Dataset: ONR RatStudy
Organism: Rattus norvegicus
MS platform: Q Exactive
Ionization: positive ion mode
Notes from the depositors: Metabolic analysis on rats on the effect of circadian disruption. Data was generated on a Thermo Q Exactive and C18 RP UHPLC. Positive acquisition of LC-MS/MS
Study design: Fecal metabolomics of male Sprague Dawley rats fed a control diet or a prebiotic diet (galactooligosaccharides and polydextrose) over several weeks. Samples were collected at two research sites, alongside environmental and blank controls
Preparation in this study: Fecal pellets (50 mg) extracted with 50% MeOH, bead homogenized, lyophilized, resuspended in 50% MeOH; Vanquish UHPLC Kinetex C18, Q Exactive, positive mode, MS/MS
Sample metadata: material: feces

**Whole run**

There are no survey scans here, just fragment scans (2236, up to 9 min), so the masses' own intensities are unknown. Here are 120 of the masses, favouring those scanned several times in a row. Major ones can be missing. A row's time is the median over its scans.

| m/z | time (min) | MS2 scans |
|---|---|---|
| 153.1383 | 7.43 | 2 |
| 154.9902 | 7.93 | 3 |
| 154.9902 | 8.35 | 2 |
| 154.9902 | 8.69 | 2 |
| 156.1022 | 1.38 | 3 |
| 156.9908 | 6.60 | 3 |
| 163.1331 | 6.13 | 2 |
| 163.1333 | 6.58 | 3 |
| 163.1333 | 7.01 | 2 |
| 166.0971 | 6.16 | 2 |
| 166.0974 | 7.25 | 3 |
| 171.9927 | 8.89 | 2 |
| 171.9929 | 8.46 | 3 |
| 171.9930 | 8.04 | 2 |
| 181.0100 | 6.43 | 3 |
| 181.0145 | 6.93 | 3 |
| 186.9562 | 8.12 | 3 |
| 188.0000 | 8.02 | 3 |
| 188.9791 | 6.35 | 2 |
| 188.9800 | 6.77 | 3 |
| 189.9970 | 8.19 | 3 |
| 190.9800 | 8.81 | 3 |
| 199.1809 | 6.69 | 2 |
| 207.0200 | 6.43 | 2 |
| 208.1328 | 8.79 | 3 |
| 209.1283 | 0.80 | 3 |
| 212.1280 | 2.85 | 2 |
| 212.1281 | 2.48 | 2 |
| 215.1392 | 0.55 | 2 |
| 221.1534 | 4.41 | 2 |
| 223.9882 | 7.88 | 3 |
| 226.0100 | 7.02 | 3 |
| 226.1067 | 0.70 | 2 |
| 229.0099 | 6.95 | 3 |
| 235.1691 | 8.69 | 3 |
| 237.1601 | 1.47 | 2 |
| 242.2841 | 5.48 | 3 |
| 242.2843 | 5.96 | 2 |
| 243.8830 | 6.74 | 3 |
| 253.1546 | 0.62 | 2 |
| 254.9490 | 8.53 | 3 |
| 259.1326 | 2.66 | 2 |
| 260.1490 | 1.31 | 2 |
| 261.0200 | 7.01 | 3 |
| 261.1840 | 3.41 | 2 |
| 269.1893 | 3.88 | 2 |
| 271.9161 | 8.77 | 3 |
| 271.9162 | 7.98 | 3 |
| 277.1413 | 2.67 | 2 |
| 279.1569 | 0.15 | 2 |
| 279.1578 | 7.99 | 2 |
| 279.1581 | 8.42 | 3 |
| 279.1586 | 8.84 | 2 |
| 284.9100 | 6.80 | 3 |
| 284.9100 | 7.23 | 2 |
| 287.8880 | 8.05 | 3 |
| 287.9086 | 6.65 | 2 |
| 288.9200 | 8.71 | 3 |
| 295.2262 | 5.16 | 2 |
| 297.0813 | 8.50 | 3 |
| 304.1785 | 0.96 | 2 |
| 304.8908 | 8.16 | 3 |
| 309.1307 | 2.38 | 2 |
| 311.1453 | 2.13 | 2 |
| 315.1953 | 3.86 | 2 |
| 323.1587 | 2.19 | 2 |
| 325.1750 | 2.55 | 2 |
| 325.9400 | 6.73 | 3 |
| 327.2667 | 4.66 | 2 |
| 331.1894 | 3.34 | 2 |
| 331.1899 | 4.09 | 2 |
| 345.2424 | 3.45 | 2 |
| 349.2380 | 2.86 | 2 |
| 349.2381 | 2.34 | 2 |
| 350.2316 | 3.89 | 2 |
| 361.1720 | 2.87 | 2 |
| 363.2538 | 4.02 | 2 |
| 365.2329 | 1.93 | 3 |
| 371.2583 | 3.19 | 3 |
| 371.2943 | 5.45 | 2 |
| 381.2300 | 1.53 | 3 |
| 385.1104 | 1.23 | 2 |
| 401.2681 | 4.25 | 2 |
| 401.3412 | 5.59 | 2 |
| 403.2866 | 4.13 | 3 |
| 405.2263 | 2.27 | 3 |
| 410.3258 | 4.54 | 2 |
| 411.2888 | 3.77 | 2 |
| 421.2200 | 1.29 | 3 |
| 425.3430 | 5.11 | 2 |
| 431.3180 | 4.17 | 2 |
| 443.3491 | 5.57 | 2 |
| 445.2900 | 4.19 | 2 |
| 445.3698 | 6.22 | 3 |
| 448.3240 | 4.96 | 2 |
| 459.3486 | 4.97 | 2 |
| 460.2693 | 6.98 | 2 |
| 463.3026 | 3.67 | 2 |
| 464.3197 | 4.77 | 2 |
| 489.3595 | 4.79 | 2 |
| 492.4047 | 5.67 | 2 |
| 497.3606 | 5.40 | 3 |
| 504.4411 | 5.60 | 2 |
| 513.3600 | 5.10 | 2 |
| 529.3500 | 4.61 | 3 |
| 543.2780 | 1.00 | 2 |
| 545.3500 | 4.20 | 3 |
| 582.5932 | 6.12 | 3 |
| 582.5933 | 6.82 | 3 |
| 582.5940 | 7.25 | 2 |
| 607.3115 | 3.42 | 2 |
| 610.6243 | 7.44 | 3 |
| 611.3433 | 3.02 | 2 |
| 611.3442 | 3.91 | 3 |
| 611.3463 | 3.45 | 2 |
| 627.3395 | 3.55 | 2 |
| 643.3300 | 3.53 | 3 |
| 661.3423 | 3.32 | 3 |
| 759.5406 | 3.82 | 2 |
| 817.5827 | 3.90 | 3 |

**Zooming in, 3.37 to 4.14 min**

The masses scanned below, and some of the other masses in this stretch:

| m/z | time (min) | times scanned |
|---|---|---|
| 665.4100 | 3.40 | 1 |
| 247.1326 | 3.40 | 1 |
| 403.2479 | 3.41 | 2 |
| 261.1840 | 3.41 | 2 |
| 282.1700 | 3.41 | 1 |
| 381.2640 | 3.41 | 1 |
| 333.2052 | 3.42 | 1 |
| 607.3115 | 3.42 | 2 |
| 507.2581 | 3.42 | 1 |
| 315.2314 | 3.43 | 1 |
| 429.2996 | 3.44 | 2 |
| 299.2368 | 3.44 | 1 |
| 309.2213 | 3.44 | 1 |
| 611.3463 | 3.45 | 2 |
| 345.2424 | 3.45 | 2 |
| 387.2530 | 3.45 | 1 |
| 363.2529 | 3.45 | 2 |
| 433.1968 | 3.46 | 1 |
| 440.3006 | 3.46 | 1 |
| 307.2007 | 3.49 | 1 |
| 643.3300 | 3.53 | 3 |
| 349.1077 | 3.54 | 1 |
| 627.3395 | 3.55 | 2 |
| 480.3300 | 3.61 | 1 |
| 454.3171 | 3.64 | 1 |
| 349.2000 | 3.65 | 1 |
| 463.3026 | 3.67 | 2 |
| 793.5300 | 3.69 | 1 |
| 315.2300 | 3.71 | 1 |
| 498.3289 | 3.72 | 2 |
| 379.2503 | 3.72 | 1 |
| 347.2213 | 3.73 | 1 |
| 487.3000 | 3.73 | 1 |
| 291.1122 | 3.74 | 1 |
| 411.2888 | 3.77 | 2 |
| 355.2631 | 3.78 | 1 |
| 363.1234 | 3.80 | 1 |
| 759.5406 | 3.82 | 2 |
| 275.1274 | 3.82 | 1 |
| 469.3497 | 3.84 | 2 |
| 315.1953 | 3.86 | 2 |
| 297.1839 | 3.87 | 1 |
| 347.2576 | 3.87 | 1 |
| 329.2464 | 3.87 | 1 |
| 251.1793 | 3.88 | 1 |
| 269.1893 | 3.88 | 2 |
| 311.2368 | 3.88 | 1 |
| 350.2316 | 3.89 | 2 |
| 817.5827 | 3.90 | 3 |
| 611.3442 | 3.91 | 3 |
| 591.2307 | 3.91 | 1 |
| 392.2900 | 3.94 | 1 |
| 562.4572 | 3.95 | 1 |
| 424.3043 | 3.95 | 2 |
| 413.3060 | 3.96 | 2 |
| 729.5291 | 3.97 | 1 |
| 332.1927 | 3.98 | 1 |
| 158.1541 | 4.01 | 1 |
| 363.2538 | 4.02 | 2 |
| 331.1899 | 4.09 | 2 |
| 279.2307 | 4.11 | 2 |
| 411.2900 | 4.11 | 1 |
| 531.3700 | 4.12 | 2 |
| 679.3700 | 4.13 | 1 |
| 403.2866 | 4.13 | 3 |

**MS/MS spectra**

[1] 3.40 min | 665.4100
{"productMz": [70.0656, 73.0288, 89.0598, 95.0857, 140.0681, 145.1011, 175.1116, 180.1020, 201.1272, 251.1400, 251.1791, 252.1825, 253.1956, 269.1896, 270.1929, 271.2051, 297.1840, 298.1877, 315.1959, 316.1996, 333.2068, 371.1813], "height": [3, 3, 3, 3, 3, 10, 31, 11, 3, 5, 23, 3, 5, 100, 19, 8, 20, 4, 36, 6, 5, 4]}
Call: Composition C40H57O8+; not identified further. Confidence 0.94.
Assigned peaks:
- m/z 145.1011 C11H13+
- m/z 175.1116 C12H15O+
- m/z 251.1791 C19H23+
- m/z 253.1956 C19H25+
- m/z 269.1896 C19H25O+
- m/z 271.2051 C19H27O+
- m/z 297.1840 C20H25O2+
- m/z 315.1959 C20H27O3+
- m/z 333.2068 C20H29O4+

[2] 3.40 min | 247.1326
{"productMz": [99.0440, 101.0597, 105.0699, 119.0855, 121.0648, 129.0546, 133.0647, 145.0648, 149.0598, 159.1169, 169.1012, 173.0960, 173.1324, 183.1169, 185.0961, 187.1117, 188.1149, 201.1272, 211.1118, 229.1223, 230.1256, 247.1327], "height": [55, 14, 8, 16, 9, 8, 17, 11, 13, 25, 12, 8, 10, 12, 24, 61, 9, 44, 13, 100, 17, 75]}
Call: Composition C15H19O3+; not identified further. Confidence 1.00.
Assigned peaks:
- m/z 99.0440 C5H7O2+
- m/z 101.0597 C5H9O2+
- m/z 105.0699 C8H9+
- m/z 119.0855 C9H11+
- m/z 121.0648 C8H9O+
- m/z 129.0546 C6H9O3+
- m/z 133.0647 C9H9O+
- m/z 145.0648 C10H9O+
- m/z 149.0598 C9H9O2+ loss of C6H10O
- m/z 159.1169 C12H15+ loss of C3H4O3
- m/z 169.1012 C13H13+ loss of C2H6O3
- m/z 173.0960 C12H13O+ loss of C3H6O2
- m/z 173.1324 C13H17+ loss of C2H2O3
- m/z 183.1169 C14H15+ loss of CH2O2 + H2O
- m/z 185.0961 C13H13O+ loss of C2H6O2
- m/z 187.1117 C13H15O+ loss of C2H4O2
- m/z 201.1272 C14H17O+ loss of CH2O2
- m/z 211.1118 C15H15O+ loss of 2 H2O
- m/z 229.1223 C15H17O2+ loss of H2O
- m/z 247.1327 C15H19O3+ (precursor)

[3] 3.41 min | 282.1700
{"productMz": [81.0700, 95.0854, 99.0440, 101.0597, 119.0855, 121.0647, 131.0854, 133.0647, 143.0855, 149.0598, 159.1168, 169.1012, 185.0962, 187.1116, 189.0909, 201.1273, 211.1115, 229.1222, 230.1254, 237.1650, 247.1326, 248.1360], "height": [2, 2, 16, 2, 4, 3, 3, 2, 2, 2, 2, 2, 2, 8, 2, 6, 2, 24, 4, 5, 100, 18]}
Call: Ion C15H24NO4+, likely [M+NH4]+ of C15H20O4; structure open. Confidence 0.91.
Assigned peaks:
- m/z 99.0440 C5H7O2+
- m/z 119.0855 C9H11+
- m/z 187.1116 C13H15O+
- m/z 201.1273 C14H17O+
- m/z 229.1222 C15H17O2+ loss of 2 H2O + NH3
- m/z 247.1326 C15H19O3+ loss of H2O + NH3

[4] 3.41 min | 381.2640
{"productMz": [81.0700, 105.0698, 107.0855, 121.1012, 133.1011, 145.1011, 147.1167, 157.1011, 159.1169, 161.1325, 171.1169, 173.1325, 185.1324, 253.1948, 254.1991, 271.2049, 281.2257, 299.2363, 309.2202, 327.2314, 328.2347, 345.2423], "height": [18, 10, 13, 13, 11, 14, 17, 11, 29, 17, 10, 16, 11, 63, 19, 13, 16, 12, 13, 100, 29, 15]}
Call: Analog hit: Muricholic acid | CC(CCC(=O)O)C1CCC2C3C(O)C(O)C4CC(O)CCC4(C)C3CCC12C | [M+H]+ | delta -28.0313 | -C2H4. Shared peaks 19, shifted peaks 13. Formula C22H36O5, [M+H]+. The link is tentative.
Assigned peaks:
- m/z 81.0700 C6H9+
- m/z 105.0698 C8H9+
- m/z 107.0855 C8H11+
- m/z 133.1011 C10H13+
- m/z 145.1011 C11H13+
- m/z 147.1167 C11H15+
- m/z 157.1011 C12H13+
- m/z 159.1169 C12H15+
- m/z 161.1325 C12H17+
- m/z 171.1169 C13H15+
- m/z 173.1325 C13H17+
- m/z 185.1324 C14H17+
- m/z 281.2257 C21H29+
- m/z 327.2314 C22H31O2+ loss of 3 H2O
- m/z 345.2423 C22H33O3+ loss of 2 H2O

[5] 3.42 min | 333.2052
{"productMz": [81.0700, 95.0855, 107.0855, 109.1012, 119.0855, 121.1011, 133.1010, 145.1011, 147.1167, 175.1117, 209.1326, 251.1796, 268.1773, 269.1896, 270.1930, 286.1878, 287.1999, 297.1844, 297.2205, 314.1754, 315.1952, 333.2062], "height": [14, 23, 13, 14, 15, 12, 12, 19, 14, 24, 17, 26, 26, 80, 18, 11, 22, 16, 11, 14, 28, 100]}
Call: Ion C20H29O4+, likely [M+H]+ of C20H28O4; structure open. Confidence 0.91.
Assigned peaks:
- m/z 81.0700 C6H9+
- m/z 95.0855 C7H11+
- m/z 107.0855 C8H11+
- m/z 109.1012 C8H13+
- m/z 119.0855 C9H11+
- m/z 133.1010 C10H13+
- m/z 145.1011 C11H13+
- m/z 147.1167 C11H15+
- m/z 175.1117 C12H15O+
- m/z 251.1796 C19H23+
- m/z 269.1896 C19H25O+ loss of CH2O2 + H2O
- m/z 287.1999 C19H27O2+ loss of CH2O2
- m/z 297.1844 C20H25O2+ loss of 2 H2O
- m/z 315.1952 C20H27O3+ loss of H2O
- m/z 333.2062 C20H29O4+ (precursor)

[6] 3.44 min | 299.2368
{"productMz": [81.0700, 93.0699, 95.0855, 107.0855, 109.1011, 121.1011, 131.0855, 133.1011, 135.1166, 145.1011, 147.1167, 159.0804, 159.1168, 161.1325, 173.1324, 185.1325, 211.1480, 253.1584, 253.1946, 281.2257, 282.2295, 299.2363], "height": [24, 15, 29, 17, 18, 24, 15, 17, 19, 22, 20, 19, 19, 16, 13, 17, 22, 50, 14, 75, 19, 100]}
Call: Composition C21H31O+; not identified further. Confidence 1.00.
Assigned peaks:
- m/z 81.0700 C6H9+
- m/z 93.0699 C7H9+
- m/z 95.0855 C7H11+
- m/z 107.0855 C8H11+
- m/z 109.1011 C8H13+
- m/z 131.0855 C10H11+
- m/z 133.1011 C10H13+
- m/z 135.1166 C10H15+
- m/z 145.1011 C11H13+
- m/z 147.1167 C11H15+
- m/z 159.0804 C11H11O+
- m/z 159.1168 C12H15+
- m/z 161.1325 C12H17+
- m/z 173.1324 C13H17+
- m/z 185.1325 C14H17+
- m/z 211.1480 C16H19+ loss of C5H12O
- m/z 253.1946 C19H25+ loss of C2H6O
- m/z 281.2257 C21H29+ loss of H2O
- m/z 299.2363 C21H31O+ (precursor)
Chance of each structure for C21H32O2 [M+H-H2O]+:
- 5beta-pregnan-3,20-dione, CC(=O)C1CCC2C3CCC4CC(=O)CCC4(C)C3CCC12C (0.29)
- C=C1CCC2C3CCC4CC(C)(O)CCC4(C=O)C3CCC12C (0.04)
- other (0.67)

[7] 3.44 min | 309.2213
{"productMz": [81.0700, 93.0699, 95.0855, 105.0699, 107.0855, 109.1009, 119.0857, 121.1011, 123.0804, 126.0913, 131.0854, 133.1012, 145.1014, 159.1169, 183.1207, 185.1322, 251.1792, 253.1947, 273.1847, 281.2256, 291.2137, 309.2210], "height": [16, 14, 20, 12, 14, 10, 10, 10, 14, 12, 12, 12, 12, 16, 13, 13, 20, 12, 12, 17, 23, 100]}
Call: Best ion formula, uncertain: C22H29O+. Another ion of the same compound would help confirm this. Confidence 0.86.
Assigned peaks:
- m/z 81.0700 C6H9+
- m/z 93.0699 C7H9+
- m/z 95.0855 C7H11+
- m/z 105.0699 C8H9+
- m/z 107.0855 C8H11+
- m/z 109.1009 C8H13+
- m/z 119.0857 C9H11+
- m/z 123.0804 C8H11O+
- m/z 131.0854 C10H11+
- m/z 133.1012 C10H13+
- m/z 145.1014 C11H13+
- m/z 159.1169 C12H15+
- m/z 185.1322 C14H17+
- m/z 251.1792 C19H23+ loss of C3H6O
- m/z 253.1947 C19H25+ loss of C3H4O
- m/z 281.2256 C21H29+ loss of CO
- m/z 309.2210 C22H29O+ (precursor)

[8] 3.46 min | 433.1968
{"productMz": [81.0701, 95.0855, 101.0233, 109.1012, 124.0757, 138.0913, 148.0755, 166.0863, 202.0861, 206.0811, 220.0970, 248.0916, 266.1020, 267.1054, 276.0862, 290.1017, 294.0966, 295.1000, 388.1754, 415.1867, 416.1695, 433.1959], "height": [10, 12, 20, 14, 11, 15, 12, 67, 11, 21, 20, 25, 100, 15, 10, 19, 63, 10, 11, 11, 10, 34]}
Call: Composition C22H29N2O7+; not identified further. Confidence 0.92.
Assigned peaks:
- m/z 81.0701 C6H9+
- m/z 95.0855 C7H11+
- m/z 101.0233 C4H5O3+
- m/z 109.1012 C8H13+
- m/z 124.0757 C7H10NO+
- m/z 138.0913 C8H12NO+
- m/z 148.0755 C9H10NO+
- m/z 166.0863 C9H12NO2+
- m/z 202.0861 C12H12NO2+
- m/z 206.0811 C11H12NO3+
- m/z 220.0970 C12H14NO3+
- m/z 248.0916 C13H14NO4+
- m/z 266.1020 C13H16NO5+
- m/z 276.0862 C14H14NO5+
- m/z 290.1017 C15H16NO5+
- m/z 294.0966 C14H16NO6+
- m/z 388.1754 C21H26NO6+ loss of CH3NO
- m/z 415.1867 C22H27N2O6+ loss of H2O
- m/z 416.1695 C22H26NO7+ loss of NH3
- m/z 433.1959 C22H29N2O7+ (precursor)

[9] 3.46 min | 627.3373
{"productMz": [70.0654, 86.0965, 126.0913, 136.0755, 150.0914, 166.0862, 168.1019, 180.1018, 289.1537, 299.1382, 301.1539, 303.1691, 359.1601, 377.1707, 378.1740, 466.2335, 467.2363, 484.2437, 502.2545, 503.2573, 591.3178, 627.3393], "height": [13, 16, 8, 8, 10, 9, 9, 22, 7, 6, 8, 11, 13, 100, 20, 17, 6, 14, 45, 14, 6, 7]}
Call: Ion C33H47N4O8+, likely [M+H]+ of C33H46N4O8; structure open. Confidence 0.95. Class: Tetrapyrroles and derivatives.
Assigned peaks:
- m/z 70.0654 C4H8N+
- m/z 86.0965 C5H12N+
- m/z 126.0913 C7H12NO+
- m/z 136.0755 C8H10NO+
- m/z 150.0914 C9H12NO+
- m/z 166.0862 C9H12NO2+
- m/z 168.1019 C9H14NO2+
- m/z 180.1018 C10H14NO2+
- m/z 289.1537 C16H21N2O3+
- m/z 299.1382 C17H19N2O3+
- m/z 301.1539 C17H21N2O3+
- m/z 303.1691 C17H23N2O3+
- m/z 359.1601 C19H23N2O5+
- m/z 377.1707 C19H25N2O6+
- m/z 466.2335 C26H32N3O5+
- m/z 484.2437 C26H34N3O6+
- m/z 502.2545 C26H36N3O7+
- m/z 591.3178 C33H43N4O6+ loss of 2 H2O
- m/z 627.3393 C33H47N4O8+ (precursor)

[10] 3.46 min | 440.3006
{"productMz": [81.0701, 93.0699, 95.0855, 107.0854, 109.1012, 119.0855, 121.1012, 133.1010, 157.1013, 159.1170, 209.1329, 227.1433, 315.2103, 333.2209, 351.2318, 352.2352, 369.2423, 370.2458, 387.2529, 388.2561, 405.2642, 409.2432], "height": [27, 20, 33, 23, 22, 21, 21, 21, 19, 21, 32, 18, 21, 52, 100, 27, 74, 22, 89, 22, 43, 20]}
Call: Composition C24H42NO6+; not identified further. Confidence 0.98. Class: Steroids and steroid derivatives.
Assigned peaks:
- m/z 81.0701 C6H9+
- m/z 93.0699 C7H9+
- m/z 95.0855 C7H11+
- m/z 107.0854 C8H11+
- m/z 109.1012 C8H13+
- m/z 119.0855 C9H11+
- m/z 133.1010 C10H13+
- m/z 157.1013 C12H13+
- m/z 159.1170 C12H15+
- m/z 209.1329 C16H17+
- m/z 227.1433 C16H19O+
- m/z 351.2318 C24H31O2+
- m/z 369.2423 C24H33O3+
- m/z 387.2529 C24H35O4+ loss of 2 H2O + NH3
- m/z 405.2642 C24H37O5+ loss of H2O + NH3

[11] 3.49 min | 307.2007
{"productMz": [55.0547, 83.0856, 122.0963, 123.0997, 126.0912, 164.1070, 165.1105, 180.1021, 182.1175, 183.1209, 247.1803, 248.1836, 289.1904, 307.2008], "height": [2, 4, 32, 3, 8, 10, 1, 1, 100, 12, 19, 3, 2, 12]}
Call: Best ion formula, uncertain: C17H27N2O3+. Confidence 0.51.
Assigned peaks:
- m/z 83.0856 C6H11+
- m/z 122.0963 C8H12N+
- m/z 126.0912 C7H12NO+
- m/z 164.1070 C10H14NO+
- m/z 182.1175 C10H16NO2+
- m/z 247.1803 C15H23N2O+ loss of C2H4O2
- m/z 307.2008 C17H27N2O3+ (precursor)

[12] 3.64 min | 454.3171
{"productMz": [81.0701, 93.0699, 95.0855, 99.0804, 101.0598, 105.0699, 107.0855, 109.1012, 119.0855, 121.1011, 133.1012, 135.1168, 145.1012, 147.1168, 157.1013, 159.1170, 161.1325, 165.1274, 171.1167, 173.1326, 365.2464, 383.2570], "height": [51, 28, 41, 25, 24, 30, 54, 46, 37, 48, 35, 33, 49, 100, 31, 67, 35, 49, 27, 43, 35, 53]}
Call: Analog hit: cholic acid | CC(CCC(=O)O)C1CCC2C3C(O)CC4CC(O)CCC4(C)C3CC(O)C12C | [M+NH4]+ | delta +27.9949 | +CO. 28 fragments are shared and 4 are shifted. Ion C25H44NO6+, neutral C25H40O6. The link is tentative.
Assigned peaks:
- m/z 81.0701 C6H9+
- m/z 93.0699 C7H9+
- m/z 95.0855 C7H11+
- m/z 101.0598 C5H9O2+
- m/z 105.0699 C8H9+
- m/z 107.0855 C8H11+
- m/z 109.1012 C8H13+
- m/z 119.0855 C9H11+
- m/z 133.1012 C10H13+
- m/z 135.1168 C10H15+
- m/z 145.1012 C11H13+
- m/z 147.1168 C11H15+
- m/z 157.1013 C12H13+
- m/z 159.1170 C12H15+
- m/z 161.1325 C12H17+
- m/z 171.1167 C13H15+
- m/z 173.1326 C13H17+
- m/z 365.2464 C25H33O2+
- m/z 383.2570 C25H35O3+

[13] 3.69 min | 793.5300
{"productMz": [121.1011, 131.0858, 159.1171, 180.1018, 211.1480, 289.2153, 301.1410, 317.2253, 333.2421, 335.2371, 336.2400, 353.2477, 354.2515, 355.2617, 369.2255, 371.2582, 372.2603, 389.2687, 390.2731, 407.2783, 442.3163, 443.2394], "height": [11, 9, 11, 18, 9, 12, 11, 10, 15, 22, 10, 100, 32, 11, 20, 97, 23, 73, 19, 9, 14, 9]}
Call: Low-mass fragments fit 159.1171 C12H15+, 131.0858 C10H11+. Formula: undetermined. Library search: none.

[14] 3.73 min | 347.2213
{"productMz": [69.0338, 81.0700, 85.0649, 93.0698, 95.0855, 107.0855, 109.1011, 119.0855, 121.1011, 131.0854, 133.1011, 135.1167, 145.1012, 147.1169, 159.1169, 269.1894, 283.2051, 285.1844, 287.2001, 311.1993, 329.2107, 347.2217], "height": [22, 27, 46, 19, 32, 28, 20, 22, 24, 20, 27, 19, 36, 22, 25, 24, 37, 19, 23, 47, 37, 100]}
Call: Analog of Alfaxalone (CC(=O)C1CCC2C3CCC4CC(O)CCC4(C)C3C(=O)CC12C); mass difference +13.9793, +O -H2. (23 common, 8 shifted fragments) Likely C21H30O4, observed as [M+H]+. The formula is firmer than the structure.
Assigned peaks:
- m/z 69.0338 C4H5O+
- m/z 81.0700 C6H9+
- m/z 85.0649 C5H9O+
- m/z 93.0698 C7H9+
- m/z 95.0855 C7H11+
- m/z 107.0855 C8H11+
- m/z 109.1011 C8H13+
- m/z 119.0855 C9H11+
- m/z 131.0854 C10H11+
- m/z 133.1011 C10H13+
- m/z 135.1167 C10H15+
- m/z 145.1012 C11H13+
- m/z 147.1169 C11H15+
- m/z 159.1169 C12H15+
- m/z 269.1894 C19H25O+ loss of C2H6O3
- m/z 287.2001 C19H27O2+ loss of C2H4O2
- m/z 311.1993 C21H27O2+ loss of 2 H2O
- m/z 329.2107 C21H29O3+ loss of H2O
- m/z 347.2217 C21H31O4+ (precursor)

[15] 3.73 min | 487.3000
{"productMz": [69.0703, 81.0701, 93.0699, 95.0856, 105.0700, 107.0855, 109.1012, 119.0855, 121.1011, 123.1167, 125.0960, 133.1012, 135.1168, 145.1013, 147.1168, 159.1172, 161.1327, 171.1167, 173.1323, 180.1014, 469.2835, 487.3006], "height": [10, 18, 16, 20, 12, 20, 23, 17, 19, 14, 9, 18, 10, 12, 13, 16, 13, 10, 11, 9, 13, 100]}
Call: Ion C27H44NaO6+, likely [M+Na]+ of C27H44O6; structure open. Confidence 0.94. Class: Steroids and steroid derivatives.
Assigned peaks:
- m/z 69.0703 C5H9+
- m/z 81.0701 C6H9+
- m/z 93.0699 C7H9+
- m/z 95.0856 C7H11+
- m/z 105.0700 C8H9+
- m/z 107.0855 C8H11+
- m/z 109.1012 C8H13+
- m/z 119.0855 C9H11+
- m/z 123.1167 C9H15+
- m/z 125.0960 C8H13O+
- m/z 133.1012 C10H13+
- m/z 135.1168 C10H15+
- m/z 145.1013 C11H13+
- m/z 147.1168 C11H15+
- m/z 159.1172 C12H15+
- m/z 161.1327 C12H17+
- m/z 171.1167 C13H15+
- m/z 173.1323 C13H17+
- m/z 487.3006 C27H44NaO6+ (precursor)
Chance of each structure for C27H44O6 [M+Na]+:
- CC(C)(O)CCC(O)C(C)(O)C1CCC2C3=CC(=O)C4CC(O)C(O)CC4(C)C3CCC21C (0.05)
- Ecdysone, CC(C(O)CCC(C)(C)O)C1CCC2(O)C3=CC(=O)C4CC(O)C(O)CC4(C)C3CCC12C (0.04)
- Ponasterone A, CC(C)CCC(O)C(C)(O)C1CCC2(O)C3=CC(=O)C4CC(O)C(O)CC4(C)C3CCC12C (0.03)
- 2-Deoxy-20-hydroxyecdysone, CC(C)(O)CCC(O)C(C)(O)C1CCC2(O)C3=CC(=O)C4CC(O)CCC4(C)C3CCC12C (0.03)
- other (0.85)

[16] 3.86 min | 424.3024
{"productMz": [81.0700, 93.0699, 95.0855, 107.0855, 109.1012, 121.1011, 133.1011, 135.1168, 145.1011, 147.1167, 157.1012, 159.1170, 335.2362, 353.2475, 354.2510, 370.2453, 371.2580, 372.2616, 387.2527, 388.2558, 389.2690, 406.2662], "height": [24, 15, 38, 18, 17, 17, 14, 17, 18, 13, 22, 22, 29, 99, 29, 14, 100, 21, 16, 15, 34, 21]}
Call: Tentative: 3-Dehydrocholic acid (C24H38O5, [M+NH4]+), CC(CCC(=O)O)C1CCC2C3C(O)CC4CC(=O)CCC4(C)C3CC(O)C12C, or a close isomer.
Assigned peaks:
- m/z 81.0700 C6H9+
- m/z 93.0699 C7H9+
- m/z 95.0855 C7H11+
- m/z 107.0855 C8H11+
- m/z 133.1011 C10H13+
- m/z 145.1011 C11H13+
- m/z 147.1167 C11H15+
- m/z 157.1012 C12H13+
- m/z 159.1170 C12H15+
- m/z 335.2362 C24H31O+
- m/z 353.2475 C24H33O2+
- m/z 371.2580 C24H35O3+ loss of 2 H2O + NH3

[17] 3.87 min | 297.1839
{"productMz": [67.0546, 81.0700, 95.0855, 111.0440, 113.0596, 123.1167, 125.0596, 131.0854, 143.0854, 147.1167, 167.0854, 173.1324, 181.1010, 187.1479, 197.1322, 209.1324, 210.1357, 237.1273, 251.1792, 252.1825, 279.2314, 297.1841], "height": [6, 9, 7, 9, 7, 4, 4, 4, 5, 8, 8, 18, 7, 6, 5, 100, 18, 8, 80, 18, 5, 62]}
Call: Ion C20H25O2+, likely [M+H]+ of C20H24O2; structure open. Confidence 0.94.
Assigned peaks:
- m/z 67.0546 C5H7+
- m/z 81.0700 C6H9+
- m/z 95.0855 C7H11+
- m/z 111.0440 C6H7O2+
- m/z 113.0596 C6H9O2+
- m/z 123.1167 C9H15+
- m/z 125.0596 C7H9O2+
- m/z 131.0854 C10H11+
- m/z 143.0854 C11H11+
- m/z 147.1167 C11H15+
- m/z 167.0854 C13H11+
- m/z 173.1324 C13H17+
- m/z 181.1010 C14H13+
- m/z 187.1479 C14H19+
- m/z 197.1322 C15H17+
- m/z 209.1324 C16H17+ loss of C4H8O2
- m/z 237.1273 C17H17O+ loss of C3H8O
- m/z 251.1792 C19H23+ loss of CH2O2
- m/z 297.1841 C20H25O2+ (precursor)
Chance of each structure for C20H24O2 [M+H]+:
- CC(C)c1ccc2c(c1)CCC1C3=C(CCC21C)C(=O)OC3 (0.44)
- other (0.56)

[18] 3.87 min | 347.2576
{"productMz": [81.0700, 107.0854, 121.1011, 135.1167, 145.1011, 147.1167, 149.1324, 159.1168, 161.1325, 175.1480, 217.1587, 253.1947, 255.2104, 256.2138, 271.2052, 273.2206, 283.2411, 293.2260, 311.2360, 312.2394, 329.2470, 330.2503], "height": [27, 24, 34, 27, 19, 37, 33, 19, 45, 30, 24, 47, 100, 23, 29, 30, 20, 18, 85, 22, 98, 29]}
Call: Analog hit: a known compound | CC(C=CC(=O)O)C1CCC2C3CCC4CC(O)CCC4(C)C3CC(O)C12C | [M+H-H2O]+ | delta -26.0157 | -C2H2. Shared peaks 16, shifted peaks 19. That gives C22H35O3+. Treat the relationship as a lead only.
Assigned peaks:
- m/z 81.0700 C6H9+
- m/z 107.0854 C8H11+
- m/z 135.1167 C10H15+
- m/z 145.1011 C11H13+
- m/z 147.1167 C11H15+
- m/z 149.1324 C11H17+
- m/z 159.1168 C12H15+
- m/z 161.1325 C12H17+
- m/z 175.1480 C13H19+
- m/z 253.1947 C19H25+
- m/z 255.2104 C19H27+ loss of C3H8O3
- m/z 283.2411 C21H31+ loss of CH2O2 + H2O
- m/z 293.2260 C22H29+ loss of 3 H2O
- m/z 311.2360 C22H31O+ loss of 2 H2O
- m/z 329.2470 C22H33O2+ loss of H2O

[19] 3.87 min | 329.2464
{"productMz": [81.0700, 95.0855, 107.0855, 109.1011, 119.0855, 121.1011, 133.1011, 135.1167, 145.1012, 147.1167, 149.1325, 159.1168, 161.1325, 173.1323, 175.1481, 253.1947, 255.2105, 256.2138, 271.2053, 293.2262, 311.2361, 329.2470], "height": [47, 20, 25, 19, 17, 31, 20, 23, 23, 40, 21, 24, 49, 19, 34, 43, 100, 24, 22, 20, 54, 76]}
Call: Composition C22H33O2+; not identified further. Confidence 1.00. Class: Steroids and steroid derivatives.
Assigned peaks:
- m/z 81.0700 C6H9+
- m/z 95.0855 C7H11+
- m/z 107.0855 C8H11+
- m/z 109.1011 C8H13+
- m/z 119.0855 C9H11+
- m/z 133.1011 C10H13+
- m/z 135.1167 C10H15+
- m/z 145.1012 C11H13+
- m/z 147.1167 C11H15+
- m/z 149.1325 C11H17+
- m/z 159.1168 C12H15+
- m/z 161.1325 C12H17+
- m/z 173.1323 C13H17+
- m/z 175.1481 C13H19+
- m/z 253.1947 C19H25+ loss of C3H8O2
- m/z 255.2105 C19H27+ loss of C3H6O2
- m/z 271.2053 C19H27O+ loss of C3H6O
- m/z 293.2262 C22H29+ loss of 2 H2O
- m/z 311.2361 C22H31O+ loss of H2O
- m/z 329.2470 C22H33O2+ (precursor)

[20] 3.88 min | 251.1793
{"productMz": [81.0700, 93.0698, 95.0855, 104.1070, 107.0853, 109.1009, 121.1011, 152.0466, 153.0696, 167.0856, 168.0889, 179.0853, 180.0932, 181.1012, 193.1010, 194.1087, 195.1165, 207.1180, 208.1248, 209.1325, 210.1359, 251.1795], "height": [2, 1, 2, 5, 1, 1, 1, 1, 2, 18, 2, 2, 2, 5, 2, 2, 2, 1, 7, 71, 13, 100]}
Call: Composition C19H23+; not identified further. Confidence 1.00.
Assigned peaks:
- m/z 167.0856 C13H11+ loss of C6H12
- m/z 181.1012 C14H13+ loss of C5H10
- m/z 209.1325 C16H17+ loss of C3H6
- m/z 251.1795 C19H23+ (precursor)

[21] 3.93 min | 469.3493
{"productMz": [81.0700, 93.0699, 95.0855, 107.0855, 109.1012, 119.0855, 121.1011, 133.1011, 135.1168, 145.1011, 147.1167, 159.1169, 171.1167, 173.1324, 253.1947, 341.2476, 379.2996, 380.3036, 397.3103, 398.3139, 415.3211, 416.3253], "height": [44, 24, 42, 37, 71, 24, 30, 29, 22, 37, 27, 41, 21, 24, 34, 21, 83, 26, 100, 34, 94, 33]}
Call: Ion C27H49O6+, likely [M+H]+ of C27H48O6; structure open. Confidence 0.89. Class: Steroids and steroid derivatives.
Assigned peaks:
- m/z 81.0700 C6H9+
- m/z 93.0699 C7H9+
- m/z 95.0855 C7H11+
- m/z 107.0855 C8H11+
- m/z 109.1012 C8H13+
- m/z 119.0855 C9H11+
- m/z 133.1011 C10H13+
- m/z 135.1168 C10H15+
- m/z 145.1011 C11H13+
- m/z 147.1167 C11H15+
- m/z 159.1169 C12H15+
- m/z 171.1167 C13H15+
- m/z 173.1324 C13H17+
- m/z 253.1947 C19H25+
- m/z 379.2996 C27H39O+
- m/z 397.3103 C27H41O2+
- m/z 415.3211 C27H43O3+ loss of 3 H2O

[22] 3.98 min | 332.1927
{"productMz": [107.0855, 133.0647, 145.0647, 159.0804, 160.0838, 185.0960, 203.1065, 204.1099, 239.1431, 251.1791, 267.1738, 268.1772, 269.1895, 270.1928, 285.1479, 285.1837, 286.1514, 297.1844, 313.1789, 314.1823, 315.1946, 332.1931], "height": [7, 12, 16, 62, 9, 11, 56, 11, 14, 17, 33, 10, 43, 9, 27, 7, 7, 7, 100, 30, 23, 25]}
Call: [M+H]+ of C20H26O4; a weak lead is 15-Hydroxy-7-oxodehydroabietic acid, CC(C)(O)c1ccc2c(c1)C(=O)CC1C(C)(C(=O)O)CCCC21C or something close to it. Confidence 0.66. Class: Prenol lipids. What was isolated is the M+1 isotope of that ion.

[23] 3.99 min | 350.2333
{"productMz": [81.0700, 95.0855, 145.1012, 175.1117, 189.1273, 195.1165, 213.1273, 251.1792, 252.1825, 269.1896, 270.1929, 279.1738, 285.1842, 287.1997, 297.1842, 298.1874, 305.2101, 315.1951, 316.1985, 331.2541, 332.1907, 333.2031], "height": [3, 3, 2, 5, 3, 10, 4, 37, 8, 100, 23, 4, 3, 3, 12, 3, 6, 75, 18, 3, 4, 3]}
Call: [M+NH4]+ of C20H28O4; a weak lead is CC(C)(O)c1ccc2c(c1)C(O)CC1C(C)(C(=O)O)CCCC21C or something close to it. Confidence 0.65.
Assigned peaks:
- m/z 175.1117 C12H15O+
- m/z 251.1792 C19H23+
- m/z 269.1896 C19H25O+
- m/z 297.1842 C20H25O2+ loss of 2 H2O + NH3
- m/z 305.2101 C19H29O3+ loss of CH3NO
- m/z 315.1951 C20H27O3+ loss of H2O + NH3
Chance of each structure for C20H28O4 [M+NH4]+:
- CC(C)(O)c1ccc2c(c1)C(O)CC1C(C)(C(=O)O)CCCC21C (0.28)
- CC(CO)c1ccc2c(c1)C(O)CC1C(C)(C(=O)O)CCCC21C (0.12)
- 1beta,7beta-Dihydroxydehydroabietic acid, CC(C)c1ccc2c(c1)C(O)CC1C(C)(C(=O)O)CCC(O)C21C (0.05)
- CC(C)(O)c1ccc2c(c1)CCC1C(C)(C(=O)O)CCC(O)C21C (0.03)
- CC(O)(CO)c1ccc2c(c1)CCC1C(C)(C(=O)O)CCCC21C (0.03)
- other (0.49)

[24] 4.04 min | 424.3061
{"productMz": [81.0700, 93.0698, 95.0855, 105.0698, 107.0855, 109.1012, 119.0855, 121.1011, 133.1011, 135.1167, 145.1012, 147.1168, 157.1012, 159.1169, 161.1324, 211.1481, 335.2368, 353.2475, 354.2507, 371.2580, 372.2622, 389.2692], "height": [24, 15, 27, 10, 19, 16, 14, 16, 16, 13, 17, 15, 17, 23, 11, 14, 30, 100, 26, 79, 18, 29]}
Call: Likely CC(CCC(=O)O)C1CCC2C3C(=O)C(O)C4CC(O)CCC4(C)C3CCC12C or a close isomer (C24H38O5, [M+NH4]+). Confidence 0.72.
Assigned peaks:
- m/z 81.0700 C6H9+
- m/z 93.0698 C7H9+
- m/z 95.0855 C7H11+
- m/z 105.0698 C8H9+
- m/z 107.0855 C8H11+
- m/z 109.1012 C8H13+
- m/z 119.0855 C9H11+
- m/z 133.1011 C10H13+
- m/z 135.1167 C10H15+
- m/z 145.1012 C11H13+
- m/z 147.1168 C11H15+
- m/z 157.1012 C12H13+
- m/z 159.1169 C12H15+
- m/z 161.1324 C12H17+
- m/z 211.1481 C16H19+
- m/z 335.2368 C24H31O+
- m/z 353.2475 C24H33O2+
- m/z 371.2580 C24H35O3+ loss of 2 H2O + NH3
- m/z 389.2692 C24H37O4+ loss of H2O + NH3
Chance of each structure for C24H38O5 [M+NH4]+:
- CC(CCC(=O)O)C1CCC2C3C(=O)C(O)C4CC(O)CCC4(C)C3CCC12C (0.14)
- other (0.86)

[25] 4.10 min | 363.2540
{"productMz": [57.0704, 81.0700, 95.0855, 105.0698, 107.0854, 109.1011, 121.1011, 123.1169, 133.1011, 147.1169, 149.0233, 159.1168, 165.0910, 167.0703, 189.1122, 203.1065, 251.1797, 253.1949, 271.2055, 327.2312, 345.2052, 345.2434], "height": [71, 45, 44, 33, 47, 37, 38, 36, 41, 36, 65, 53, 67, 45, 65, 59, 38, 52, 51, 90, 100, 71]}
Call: Best ion formula, uncertain: C22H35O4+. Confidence 0.80.
Assigned peaks:
- m/z 57.0704 C4H9+
- m/z 81.0700 C6H9+
- m/z 95.0855 C7H11+
- m/z 105.0698 C8H9+
- m/z 107.0854 C8H11+
- m/z 109.1011 C8H13+
- m/z 123.1169 C9H15+
- m/z 133.1011 C10H13+
- m/z 147.1169 C11H15+
- m/z 149.0233 C8H5O3+
- m/z 159.1168 C12H15+
- m/z 165.0910 C10H13O2+
- m/z 167.0703 C9H11O3+
- m/z 189.1122 C9H17O4+
- m/z 203.1065 C13H15O2+
- m/z 251.1797 C19H23+
- m/z 253.1949 C19H25+
- m/z 271.2055 C19H27O+ loss of C3H8O3
- m/z 327.2312 C22H31O2+ loss of 2 H2O
- m/z 345.2434 C22H33O3+ loss of H2O

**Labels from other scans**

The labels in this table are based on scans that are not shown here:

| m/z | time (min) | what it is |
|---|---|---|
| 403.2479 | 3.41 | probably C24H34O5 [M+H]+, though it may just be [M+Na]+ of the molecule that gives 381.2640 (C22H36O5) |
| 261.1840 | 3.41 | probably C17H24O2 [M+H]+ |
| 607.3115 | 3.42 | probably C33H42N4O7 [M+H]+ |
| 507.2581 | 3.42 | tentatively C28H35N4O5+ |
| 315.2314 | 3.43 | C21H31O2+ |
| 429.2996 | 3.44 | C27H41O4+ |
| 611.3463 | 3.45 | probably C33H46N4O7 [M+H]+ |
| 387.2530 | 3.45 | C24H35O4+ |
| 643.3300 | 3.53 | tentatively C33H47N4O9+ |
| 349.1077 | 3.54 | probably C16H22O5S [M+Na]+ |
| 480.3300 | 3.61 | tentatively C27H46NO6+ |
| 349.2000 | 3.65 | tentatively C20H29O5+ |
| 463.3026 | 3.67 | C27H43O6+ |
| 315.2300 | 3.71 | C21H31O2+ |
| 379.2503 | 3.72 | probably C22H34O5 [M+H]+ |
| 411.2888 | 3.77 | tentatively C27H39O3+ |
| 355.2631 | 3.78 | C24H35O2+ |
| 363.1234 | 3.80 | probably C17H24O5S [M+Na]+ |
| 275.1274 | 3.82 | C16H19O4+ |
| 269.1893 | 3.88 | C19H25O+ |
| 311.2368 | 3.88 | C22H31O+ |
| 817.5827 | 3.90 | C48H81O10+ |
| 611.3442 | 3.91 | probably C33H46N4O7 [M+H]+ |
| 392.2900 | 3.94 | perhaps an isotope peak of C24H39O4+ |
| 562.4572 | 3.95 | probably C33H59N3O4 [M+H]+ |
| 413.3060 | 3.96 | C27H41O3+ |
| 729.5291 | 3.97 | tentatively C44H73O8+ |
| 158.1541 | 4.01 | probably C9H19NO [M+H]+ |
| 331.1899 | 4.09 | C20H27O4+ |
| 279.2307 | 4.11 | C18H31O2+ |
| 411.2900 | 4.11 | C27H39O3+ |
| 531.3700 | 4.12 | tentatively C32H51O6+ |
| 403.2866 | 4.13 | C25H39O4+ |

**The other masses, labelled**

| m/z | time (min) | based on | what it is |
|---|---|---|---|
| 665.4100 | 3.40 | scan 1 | C40H57O8+ |
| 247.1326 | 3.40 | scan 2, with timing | probably [M+H-H2O]+ of the molecule that gives 282.1700 (C15H20O4) |
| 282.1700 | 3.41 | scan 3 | probably C15H20O4 [M+NH4]+ |
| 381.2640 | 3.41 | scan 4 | probably C22H36O5 [M+H]+ |
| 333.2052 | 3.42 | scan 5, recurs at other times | probably C20H28O4 [M+H]+ (perhaps background, or a peak's tail) |
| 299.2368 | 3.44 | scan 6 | C21H31O+ |
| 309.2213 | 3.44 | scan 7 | tentatively C22H29O+ |
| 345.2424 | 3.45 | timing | probably [M+H-2H2O]+ of the molecule that gives 381.2640 (C22H36O5) |
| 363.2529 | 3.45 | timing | probably [M+H-H2O]+ of the molecule that gives 381.2640 (C22H36O5) |
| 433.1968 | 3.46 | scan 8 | C22H29N2O7+ |
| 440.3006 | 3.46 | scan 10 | C24H42NO6+ |
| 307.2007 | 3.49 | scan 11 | tentatively C17H27N2O3+ |
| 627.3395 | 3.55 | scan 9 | probably C33H46N4O8 [M+H]+ |
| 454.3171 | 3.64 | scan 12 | probably C25H40O6 [M+NH4]+ |
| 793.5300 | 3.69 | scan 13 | unknown |
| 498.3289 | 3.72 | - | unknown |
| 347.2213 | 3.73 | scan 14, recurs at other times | probably C21H30O4 [M+H]+ (perhaps background, or a peak's tail) |
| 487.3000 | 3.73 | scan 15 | probably C27H44O6 [M+Na]+ |
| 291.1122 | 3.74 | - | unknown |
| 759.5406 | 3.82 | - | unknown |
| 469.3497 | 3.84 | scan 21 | probably C27H48O6 [M+H]+ |
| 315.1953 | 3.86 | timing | probably [M+H-H2O]+ of the molecule that gives 350.2316 (C20H28O4) |
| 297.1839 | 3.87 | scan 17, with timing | probably [M+H-2H2O]+ of the molecule that gives 350.2316 (C20H28O4) |
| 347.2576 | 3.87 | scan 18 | C22H35O3+ |
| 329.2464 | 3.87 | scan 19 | C22H33O2+ |
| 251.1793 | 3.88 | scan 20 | C19H23+ |
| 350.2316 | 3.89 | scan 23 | tentatively CC(C)(O)c1ccc2c(c1)C(O)CC1C(C)(C(=O)O)CCCC21C or an isomer, C20H28O4 [M+NH4]+ |
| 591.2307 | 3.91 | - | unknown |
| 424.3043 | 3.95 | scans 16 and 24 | likely CC(CCC(=O)O)C1CCC2C3C(=O)C(O)C4CC(O)CCC4(C)C3CCC12C or an isomer, C24H38O5 [M+NH4]+ |
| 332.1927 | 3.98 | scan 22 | perhaps an isotope peak of C20H27O4+ |
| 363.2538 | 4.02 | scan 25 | tentatively C22H35O4+ |
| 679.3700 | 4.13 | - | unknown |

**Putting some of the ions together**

- At 3.41 min, 2 masses probably come from one molecule, C15H20O4: 282.1700 [M+NH4]+ and 247.1326 [M+H-H2O]+.
- At 3.41 min, 3 masses probably come from one molecule, C22H36O5: 381.2640 [M+H]+, 363.2529 [M+H-H2O]+ and 345.2424 [M+H-2H2O]+.
- At 3.89 min, 3 masses probably come from one molecule, tentatively CC(C)(O)c1ccc2c(c1)C(O)CC1C(C)(C(=O)O)CCCC21C or an isomer (C20H28O4): 350.2316 [M+NH4]+, 315.1953 [M+H-H2O]+ and 297.1839 [M+H-2H2O]+.